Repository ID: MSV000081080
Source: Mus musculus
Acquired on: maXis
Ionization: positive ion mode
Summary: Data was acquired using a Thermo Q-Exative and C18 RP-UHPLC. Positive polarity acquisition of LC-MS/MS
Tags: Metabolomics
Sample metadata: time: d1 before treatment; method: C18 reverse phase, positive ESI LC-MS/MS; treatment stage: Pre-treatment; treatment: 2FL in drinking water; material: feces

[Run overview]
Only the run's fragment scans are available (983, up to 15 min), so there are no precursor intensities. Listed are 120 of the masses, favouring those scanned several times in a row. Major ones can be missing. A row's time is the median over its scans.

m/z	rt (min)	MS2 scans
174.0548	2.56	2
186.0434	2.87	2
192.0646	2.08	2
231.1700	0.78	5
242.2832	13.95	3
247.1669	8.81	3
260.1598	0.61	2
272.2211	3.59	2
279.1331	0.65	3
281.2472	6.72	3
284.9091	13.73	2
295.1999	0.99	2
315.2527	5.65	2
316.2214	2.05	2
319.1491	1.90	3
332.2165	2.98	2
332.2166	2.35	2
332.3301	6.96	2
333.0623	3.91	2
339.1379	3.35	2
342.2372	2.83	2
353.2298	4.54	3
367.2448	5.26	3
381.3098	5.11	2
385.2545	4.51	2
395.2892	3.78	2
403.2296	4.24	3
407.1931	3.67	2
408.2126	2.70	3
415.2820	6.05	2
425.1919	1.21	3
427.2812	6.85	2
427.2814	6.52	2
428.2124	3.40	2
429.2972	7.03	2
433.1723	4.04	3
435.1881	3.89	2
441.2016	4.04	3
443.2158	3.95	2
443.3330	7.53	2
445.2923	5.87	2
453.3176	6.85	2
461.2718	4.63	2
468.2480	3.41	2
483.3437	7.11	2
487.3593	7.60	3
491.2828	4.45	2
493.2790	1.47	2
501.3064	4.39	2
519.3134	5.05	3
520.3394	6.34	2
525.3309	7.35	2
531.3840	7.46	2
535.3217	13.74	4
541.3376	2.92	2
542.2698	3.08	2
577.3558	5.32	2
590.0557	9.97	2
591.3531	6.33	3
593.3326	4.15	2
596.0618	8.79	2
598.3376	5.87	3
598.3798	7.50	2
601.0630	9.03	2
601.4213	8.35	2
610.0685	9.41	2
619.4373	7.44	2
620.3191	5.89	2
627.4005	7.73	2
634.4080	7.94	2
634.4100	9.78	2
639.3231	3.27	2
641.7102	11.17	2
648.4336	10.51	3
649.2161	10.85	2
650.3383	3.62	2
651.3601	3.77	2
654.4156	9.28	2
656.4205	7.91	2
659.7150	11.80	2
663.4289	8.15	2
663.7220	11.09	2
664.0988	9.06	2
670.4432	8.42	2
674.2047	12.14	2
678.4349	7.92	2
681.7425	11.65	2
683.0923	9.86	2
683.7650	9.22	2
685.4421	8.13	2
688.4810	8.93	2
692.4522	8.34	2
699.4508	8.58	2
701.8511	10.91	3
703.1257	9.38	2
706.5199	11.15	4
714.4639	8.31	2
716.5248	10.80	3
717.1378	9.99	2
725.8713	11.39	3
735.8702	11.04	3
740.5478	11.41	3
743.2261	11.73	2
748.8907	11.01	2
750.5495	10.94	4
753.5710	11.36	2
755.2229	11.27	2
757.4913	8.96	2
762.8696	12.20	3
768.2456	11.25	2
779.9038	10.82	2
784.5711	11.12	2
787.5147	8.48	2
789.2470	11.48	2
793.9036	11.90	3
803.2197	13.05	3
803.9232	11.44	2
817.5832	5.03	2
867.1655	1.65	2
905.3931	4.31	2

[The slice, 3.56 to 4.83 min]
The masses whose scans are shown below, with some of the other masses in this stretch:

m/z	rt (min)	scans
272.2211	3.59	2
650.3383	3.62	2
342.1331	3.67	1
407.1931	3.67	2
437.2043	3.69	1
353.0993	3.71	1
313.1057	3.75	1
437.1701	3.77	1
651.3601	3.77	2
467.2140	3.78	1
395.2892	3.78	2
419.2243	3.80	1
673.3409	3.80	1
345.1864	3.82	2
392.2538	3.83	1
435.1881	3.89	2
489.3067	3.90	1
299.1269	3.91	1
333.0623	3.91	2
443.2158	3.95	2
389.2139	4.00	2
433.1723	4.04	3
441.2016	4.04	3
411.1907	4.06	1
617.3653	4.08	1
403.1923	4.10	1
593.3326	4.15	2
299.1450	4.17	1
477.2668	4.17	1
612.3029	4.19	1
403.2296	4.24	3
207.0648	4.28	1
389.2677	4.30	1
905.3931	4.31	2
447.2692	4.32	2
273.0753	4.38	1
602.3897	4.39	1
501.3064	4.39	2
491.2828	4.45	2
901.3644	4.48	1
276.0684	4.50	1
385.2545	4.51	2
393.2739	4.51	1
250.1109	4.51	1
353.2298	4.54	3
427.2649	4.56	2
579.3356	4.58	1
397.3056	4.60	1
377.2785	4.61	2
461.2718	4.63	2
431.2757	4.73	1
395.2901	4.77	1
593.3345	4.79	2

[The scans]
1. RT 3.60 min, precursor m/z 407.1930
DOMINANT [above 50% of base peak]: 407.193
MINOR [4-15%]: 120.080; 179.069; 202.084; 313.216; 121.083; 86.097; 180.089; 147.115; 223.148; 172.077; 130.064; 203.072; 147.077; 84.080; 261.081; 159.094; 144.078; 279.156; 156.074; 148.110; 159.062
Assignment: Ion formula probably C22H28N2NaO4+. This ion alone may not settle the call.
Assigned peaks:
  84.080 C5H10N+
  86.097 C5H12N+
  120.080 C8H10N+
  130.064 C9H8N+
  144.078 C8H11NNa+
  148.110 C8H15NNa+
  159.062 C5H12NaO4+
  179.069 C8H12NaO3+
  180.089 C9H12N2O2+•
  202.084 C10H13NNaO2+
  203.072 C15H9N+•
  223.148 C17H19+
  279.156 C14H24NaO4+
  407.193 C22H28N2NaO4+ precursor

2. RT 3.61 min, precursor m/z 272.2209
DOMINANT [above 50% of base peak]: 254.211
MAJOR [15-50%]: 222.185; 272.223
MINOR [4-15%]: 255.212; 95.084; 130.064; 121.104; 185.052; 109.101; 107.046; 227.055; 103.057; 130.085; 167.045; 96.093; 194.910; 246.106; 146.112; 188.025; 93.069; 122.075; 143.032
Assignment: Ion C15H30NO3+, likely [M+H]+ of C15H29NO3; structure open.
Assigned peaks:
  93.069 C7H9+
  109.101 C8H13+
  130.085 C6H12NO2+
  222.185 C14H24NO+
  254.211 C15H28NO2+
  272.223 C15H30NO3+ precursor

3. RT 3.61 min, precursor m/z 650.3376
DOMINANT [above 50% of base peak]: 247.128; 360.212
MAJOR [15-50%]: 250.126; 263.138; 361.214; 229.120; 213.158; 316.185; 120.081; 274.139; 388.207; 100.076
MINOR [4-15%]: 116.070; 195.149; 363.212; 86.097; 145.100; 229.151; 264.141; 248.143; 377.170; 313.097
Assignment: Ion C31H48N5O10+, likely [M+H]+ of C31H47N5O10; structure open.
Assigned peaks:
  86.097 C5H12N+
  100.076 C5H10NO+
  116.070 C5H10NO2+
  120.081 C8H10N+
  145.100 C11H13+
  195.149 C11H19N2O+
  229.120 C13H15N3O+•
  247.128 C10H19N2O5+
  248.143 C18H18N+
  263.138 C14H19N2O3+
  274.139 C11H20N3O5+
  316.185 C14H26N3O5+
  360.212 C16H30N3O6+
  377.170 C19H25N2O6+
  388.207 C17H30N3O7+

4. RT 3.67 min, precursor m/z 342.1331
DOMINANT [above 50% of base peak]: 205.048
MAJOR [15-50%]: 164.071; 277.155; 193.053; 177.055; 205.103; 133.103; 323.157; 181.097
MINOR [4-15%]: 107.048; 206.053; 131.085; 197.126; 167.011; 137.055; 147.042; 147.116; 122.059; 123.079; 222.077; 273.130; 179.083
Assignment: Ion formula probably C19H20NO5+.
Assigned peaks:
  107.048 C7H7O+
  122.059 C7H8NO+
  123.079 C8H11O+
  131.085 C10H11+
  147.116 C11H15+
  164.071 C9H10NO2+
  193.053 C13H7NO+•
  205.048 C11H9O4+

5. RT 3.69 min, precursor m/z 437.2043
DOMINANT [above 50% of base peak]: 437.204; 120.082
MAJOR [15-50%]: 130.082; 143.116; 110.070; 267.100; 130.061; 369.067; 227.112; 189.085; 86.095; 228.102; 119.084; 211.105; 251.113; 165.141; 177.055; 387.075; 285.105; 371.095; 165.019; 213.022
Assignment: Ion formula probably C23H30N2NaO5+. This ion alone may not settle the call.
Assigned peaks:
  86.095 C5H12N+
  165.019 C8H5O4+
  177.055 C10H9O3+
  211.105 C8H16N2NaO3+
  228.102 C14H14NO2+
  437.204 C23H30N2NaO5+ precursor

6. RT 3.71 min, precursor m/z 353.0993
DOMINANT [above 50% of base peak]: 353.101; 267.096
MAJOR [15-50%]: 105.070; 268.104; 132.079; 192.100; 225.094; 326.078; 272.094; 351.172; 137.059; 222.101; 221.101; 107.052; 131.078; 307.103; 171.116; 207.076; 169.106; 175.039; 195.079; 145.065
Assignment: Ion formula probably C18H18NaO6+. A better scan would help confirm this. Some main peaks are unassigned, so the spectrum may be mixed.

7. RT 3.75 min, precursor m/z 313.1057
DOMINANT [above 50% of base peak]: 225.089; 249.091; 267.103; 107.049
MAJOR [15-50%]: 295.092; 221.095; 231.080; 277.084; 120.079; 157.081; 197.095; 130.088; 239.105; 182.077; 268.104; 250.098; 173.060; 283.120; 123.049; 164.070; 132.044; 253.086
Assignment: Precursor loses 2 H2O to 277.084, C2H4O2 to 253.086, CH2O2 + H2O to 249.091, C2H2O3 to 239.105.

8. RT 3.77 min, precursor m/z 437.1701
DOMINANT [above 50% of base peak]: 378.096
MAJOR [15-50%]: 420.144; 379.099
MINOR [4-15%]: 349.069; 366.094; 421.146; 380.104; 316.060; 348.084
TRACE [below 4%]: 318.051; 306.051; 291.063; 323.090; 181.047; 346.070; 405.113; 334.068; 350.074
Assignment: Precursor loses NH3 to 420.144, C3H9N to 378.096. Candidate ion formulas, none certain: C24H25N2O6+, score 0.86. If C24H25N2O6+: assigned product ions: 420.144 C24H22NO6+, 378.096 C21H16NO6+, 366.094 C20H16NO6+, 349.069 C20H13O6+, 348.084 C20H14NO5+.

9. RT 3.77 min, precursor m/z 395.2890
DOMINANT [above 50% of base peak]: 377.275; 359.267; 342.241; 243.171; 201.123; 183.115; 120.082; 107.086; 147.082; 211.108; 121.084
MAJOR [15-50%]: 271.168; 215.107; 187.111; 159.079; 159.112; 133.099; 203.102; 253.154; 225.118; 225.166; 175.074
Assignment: Ion formula probably C22H39N2O4+. A better scan would help confirm this.
Assigned peaks:
  107.086 C8H11+
  159.079 C11H11O+
  159.112 C7H15N2O2+
  175.074 C11H11O2+
  183.115 C14H15+
  187.111 C13H15O+
  201.123 C9H17N2O3+
  203.102 C8H15N2O4+
  211.108 C10H15N2O3+
  215.107 C14H15O2+
  243.171 C12H23N2O3+
  253.154 C13H21N2O3+
  342.241 C22H32NO2+
  359.267 C22H35N2O2+

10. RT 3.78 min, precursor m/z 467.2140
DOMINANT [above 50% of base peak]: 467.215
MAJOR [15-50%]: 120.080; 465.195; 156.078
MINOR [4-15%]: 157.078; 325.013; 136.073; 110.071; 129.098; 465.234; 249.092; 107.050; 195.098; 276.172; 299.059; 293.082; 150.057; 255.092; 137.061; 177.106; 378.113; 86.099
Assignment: Ion formula probably C24H32N2NaO6+. This ion alone may not settle the call.

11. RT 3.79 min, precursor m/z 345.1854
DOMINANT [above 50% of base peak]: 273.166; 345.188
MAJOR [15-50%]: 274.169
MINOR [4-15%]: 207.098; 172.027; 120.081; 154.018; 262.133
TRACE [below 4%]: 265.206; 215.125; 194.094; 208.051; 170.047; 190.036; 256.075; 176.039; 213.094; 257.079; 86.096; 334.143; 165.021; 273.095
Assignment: Ion C15H30NaO7+, likely [M+Na]+ of C15H30O7; structure open. A better scan would help confirm this.
Assigned peaks:
  273.166 C12H26NaO5+
  345.188 C15H30NaO7+ precursor
Possible structures for C15H30O7 [M+Na]+ (probability):
  CC(O)COC(C)COC(C)COC(C)COCCC(=O)O (18%)
  CC(O)COC(C)COC(C)COC(C)COC(C)C(=O)O (in silico) (10%)
  CCCCOCCOCCOCCOCCOCCC(=O)O (6%)
  something else (66%)

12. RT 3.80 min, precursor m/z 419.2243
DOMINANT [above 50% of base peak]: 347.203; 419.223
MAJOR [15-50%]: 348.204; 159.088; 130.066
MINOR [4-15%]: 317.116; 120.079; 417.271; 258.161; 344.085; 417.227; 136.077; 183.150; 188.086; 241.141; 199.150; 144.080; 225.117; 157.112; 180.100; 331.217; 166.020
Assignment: Low-mass fragments fit 144.080 C10H10N+, 130.066 C9H8N+. Possible markers: 130.066 (indole methylene).

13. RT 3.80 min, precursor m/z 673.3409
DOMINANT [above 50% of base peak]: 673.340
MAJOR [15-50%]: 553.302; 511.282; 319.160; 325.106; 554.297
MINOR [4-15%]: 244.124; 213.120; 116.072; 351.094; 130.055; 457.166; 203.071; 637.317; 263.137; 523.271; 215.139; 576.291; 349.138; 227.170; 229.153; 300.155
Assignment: Ion C32H50N4NaO10+, likely [M+Na]+ of C32H50N4O10; structure open. This ion alone may not settle the call.
Assigned peaks:
  203.071 C12H11O3+
  244.124 C19H16+•
  511.282 C29H39N2O6+
  673.340 C32H50N4NaO10+ precursor

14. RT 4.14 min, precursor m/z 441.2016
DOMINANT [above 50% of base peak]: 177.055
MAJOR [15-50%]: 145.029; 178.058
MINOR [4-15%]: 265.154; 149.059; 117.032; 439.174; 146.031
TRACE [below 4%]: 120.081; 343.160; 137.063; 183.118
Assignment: Tentative: Diferuloyl putrescine (C24H28N2O6, [M+H]+), COc1cc(C=CC(=O)NCCCCNC(=O)C=Cc2ccc(O)c(OC)c2)ccc1O, or a close isomer.
Assigned peaks:
  145.029 C9H5O2+
  149.059 C9H9O2+
  177.055 C10H9O3+
  265.154 C14H21N2O3+

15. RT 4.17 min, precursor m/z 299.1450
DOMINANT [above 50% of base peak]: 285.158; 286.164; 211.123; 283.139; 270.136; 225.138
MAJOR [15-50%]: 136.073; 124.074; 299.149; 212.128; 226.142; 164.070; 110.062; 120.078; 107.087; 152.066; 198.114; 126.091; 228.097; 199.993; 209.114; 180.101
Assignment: Unassigned.

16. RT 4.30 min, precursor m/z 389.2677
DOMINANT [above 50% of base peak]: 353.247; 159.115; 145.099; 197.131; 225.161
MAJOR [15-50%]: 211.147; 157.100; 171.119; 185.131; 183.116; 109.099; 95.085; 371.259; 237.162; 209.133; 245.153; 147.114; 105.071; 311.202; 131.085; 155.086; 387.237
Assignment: Ion formula C24H37O4+; adduct and structure open.

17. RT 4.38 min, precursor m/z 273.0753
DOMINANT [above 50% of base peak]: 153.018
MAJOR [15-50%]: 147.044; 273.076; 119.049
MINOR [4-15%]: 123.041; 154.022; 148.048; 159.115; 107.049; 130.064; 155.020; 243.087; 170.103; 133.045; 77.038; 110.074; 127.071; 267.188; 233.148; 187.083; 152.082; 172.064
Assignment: Ion formula C15H13O5+; adduct and structure open.
Assigned peaks:
  77.038 C6H5+
  107.049 C7H7O+
  119.049 C8H7O+
  147.044 C9H7O2+
  153.018 C7H5O4+
  273.076 C15H13O5+ precursor
Possible structures for C15H12O5 [M+H]+ (probability):
  Naringenin chalcone, O=C(C=Cc1ccc(O)cc1)c1c(O)cc(O)cc1O (11%)
  naringenin, O=C1CC(c2ccc(O)cc2)Oc2cc(O)cc(O)c21 (5%)
  something else (84%)

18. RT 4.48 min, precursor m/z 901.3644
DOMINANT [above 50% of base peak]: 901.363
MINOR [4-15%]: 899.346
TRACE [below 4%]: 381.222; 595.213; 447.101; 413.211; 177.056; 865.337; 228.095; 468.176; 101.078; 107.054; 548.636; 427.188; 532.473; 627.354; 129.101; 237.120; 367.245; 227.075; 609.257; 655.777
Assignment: Ion formula probably C48H54N4NaO12+. This ion alone may not settle the call.
Assigned peaks:
  129.101 C6H13N2O+
  177.056 C13H7N+•
  228.095 C7H15N3NaO4+
  901.363 C48H54N4NaO12+ precursor

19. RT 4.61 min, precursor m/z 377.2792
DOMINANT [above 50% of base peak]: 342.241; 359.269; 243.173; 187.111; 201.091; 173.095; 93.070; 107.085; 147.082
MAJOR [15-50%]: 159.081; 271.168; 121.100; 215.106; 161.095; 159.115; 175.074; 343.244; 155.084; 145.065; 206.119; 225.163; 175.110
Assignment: Ion C22H37N2O3+, likely [M+H]+ of C22H36N2O3; structure open.
Assigned peaks:
  93.070 C7H9+
  107.085 C8H11+
  121.100 C9H13+
  145.065 C10H9O+
  155.084 C12H11+
  159.115 C12H15+
  161.095 C11H13O+
  173.095 C12H13O+
  175.074 C11H11O2+
  187.111 C13H15O+
  201.091 C13H13O2+
  243.173 C17H23O+
  342.241 C22H32NO2+
  359.269 C22H35N2O2+

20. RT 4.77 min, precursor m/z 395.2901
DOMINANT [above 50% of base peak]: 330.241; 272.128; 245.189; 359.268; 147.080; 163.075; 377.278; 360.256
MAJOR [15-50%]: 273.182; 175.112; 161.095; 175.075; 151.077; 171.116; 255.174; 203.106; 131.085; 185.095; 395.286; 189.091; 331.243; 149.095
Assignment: Ion formula probably C22H39N2O4+. This spectrum alone may not be enough to confirm it.
Assigned peaks:
  131.085 C10H11+
  147.080 C10H11O+
  149.095 C10H13O+
  161.095 C11H13O+
  163.075 C10H11O2+
  171.116 C13H15+
  175.075 C11H11O2+
  175.112 C12H15O+
  185.095 C13H13O+
  189.091 C12H13O2+
  203.106 C13H15O2+
  245.189 C17H25O+
  273.182 C13H25N2O4+
  330.241 C21H32NO2+
  359.268 C22H35N2O2+
  377.278 C22H37N2O3+
  395.286 C22H39N2O4+ precursor

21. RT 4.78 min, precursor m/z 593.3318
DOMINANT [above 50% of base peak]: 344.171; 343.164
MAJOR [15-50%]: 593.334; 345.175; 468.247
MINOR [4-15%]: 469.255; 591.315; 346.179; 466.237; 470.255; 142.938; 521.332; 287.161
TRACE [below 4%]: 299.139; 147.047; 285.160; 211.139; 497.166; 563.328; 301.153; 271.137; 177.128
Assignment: Ion C33H45N4O6+, likely [M+H]+ of C33H44N4O6; structure open. Class: Tetrapyrroles and derivatives.
Assigned peaks:
  287.161 C13H23N2O5+
  343.164 C19H23N2O4+
  344.171 C19H24N2O4+•
  466.237 C31H32NO3+
  468.247 C26H34N3O5+
  469.255 C28H37O6+
  593.334 C33H45N4O6+ precursor
Possible structures for C33H44N4O6 [M+H]+ (probability):
  CCC1=C(C)C(=O)NC1CC1=NC(=Cc2[nH]c(CC3NC(=O)C(CC)C3C)c(C)c2CCC(=O)O)C(CCC(=O)O)=C1C (in silico) (12%)
  CCC=C(C)C(Cc1[nH]c(C=C2N=C(CC3NC(=O)C(C)=C3CC)C(C)=C2CCC(=O)O)c(CCC(=O)O)c1C)NC=O (4%)
  something else (84%)

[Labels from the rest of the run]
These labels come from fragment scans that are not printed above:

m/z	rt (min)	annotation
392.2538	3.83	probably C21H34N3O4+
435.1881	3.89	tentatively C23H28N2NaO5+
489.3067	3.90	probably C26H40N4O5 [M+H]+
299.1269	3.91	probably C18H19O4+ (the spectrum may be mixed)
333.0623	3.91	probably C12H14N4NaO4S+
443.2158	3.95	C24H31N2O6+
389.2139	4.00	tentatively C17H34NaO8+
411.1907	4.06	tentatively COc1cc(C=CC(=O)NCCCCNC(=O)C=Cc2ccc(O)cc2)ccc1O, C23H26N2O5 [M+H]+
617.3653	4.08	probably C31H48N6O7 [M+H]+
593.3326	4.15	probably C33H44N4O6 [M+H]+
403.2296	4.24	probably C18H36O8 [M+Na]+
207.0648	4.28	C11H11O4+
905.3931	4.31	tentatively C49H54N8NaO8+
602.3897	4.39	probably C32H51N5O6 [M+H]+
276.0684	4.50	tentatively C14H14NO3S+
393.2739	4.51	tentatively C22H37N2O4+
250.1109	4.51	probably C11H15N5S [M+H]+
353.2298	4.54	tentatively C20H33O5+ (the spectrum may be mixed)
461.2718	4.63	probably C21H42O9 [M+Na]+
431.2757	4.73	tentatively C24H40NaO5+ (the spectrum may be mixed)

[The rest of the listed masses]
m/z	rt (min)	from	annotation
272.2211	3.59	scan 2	probably C15H29NO3 [M+H]+
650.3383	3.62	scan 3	probably C31H47N5O10 [M+H]+
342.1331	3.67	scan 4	tentatively C19H20NO5+
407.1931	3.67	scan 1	tentatively C22H28N2NaO4+
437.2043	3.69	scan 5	tentatively C23H30N2NaO5+
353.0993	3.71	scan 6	tentatively C18H18NaO6+ (the spectrum may be mixed)
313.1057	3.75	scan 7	no label
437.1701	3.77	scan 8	no label
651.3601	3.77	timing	probably [M+H]+ of the molecule that gives 673.3409 (C32H50N4O10)
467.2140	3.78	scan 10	tentatively C24H32N2NaO6+
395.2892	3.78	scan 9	tentatively C22H39N2O4+
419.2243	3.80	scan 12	no label
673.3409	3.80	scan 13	probably C32H50N4O10 [M+Na]+
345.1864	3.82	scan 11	probably C15H30O7 [M+Na]+
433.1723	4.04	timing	probably [M+Na]+ of the molecule that gives 411.1907 (C23H26N2O5)
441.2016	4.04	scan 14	tentatively Diferuloyl putrescine or an isomer, C24H28N2O6 [M+H]+
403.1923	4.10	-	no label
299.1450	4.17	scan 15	no label
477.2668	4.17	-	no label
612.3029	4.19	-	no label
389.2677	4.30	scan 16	probably C24H37O4+
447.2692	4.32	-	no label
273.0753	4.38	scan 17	C15H13O5+
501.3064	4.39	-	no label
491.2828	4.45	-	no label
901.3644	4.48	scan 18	tentatively C48H54N4NaO12+
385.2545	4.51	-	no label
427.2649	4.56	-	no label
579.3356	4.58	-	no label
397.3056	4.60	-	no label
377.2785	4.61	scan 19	probably C22H36N2O3 [M+H]+
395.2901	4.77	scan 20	tentatively C22H39N2O4+
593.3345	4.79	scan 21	probably C33H44N4O6 [M+H]+

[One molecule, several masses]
- At 3.80 min, 2 masses probably come from one molecule, C32H50N4O10: 673.3409 [M+Na]+ and 651.3601 [M+H]+.
- At 4.06 min, 2 masses probably come from one molecule, tentatively COc1cc(C=CC(=O)NCCCCNC(=O)C=Cc2ccc(O)cc2)ccc1O (C23H26N2O5): 411.1907 [M+H]+ and 433.1723 [M+Na]+.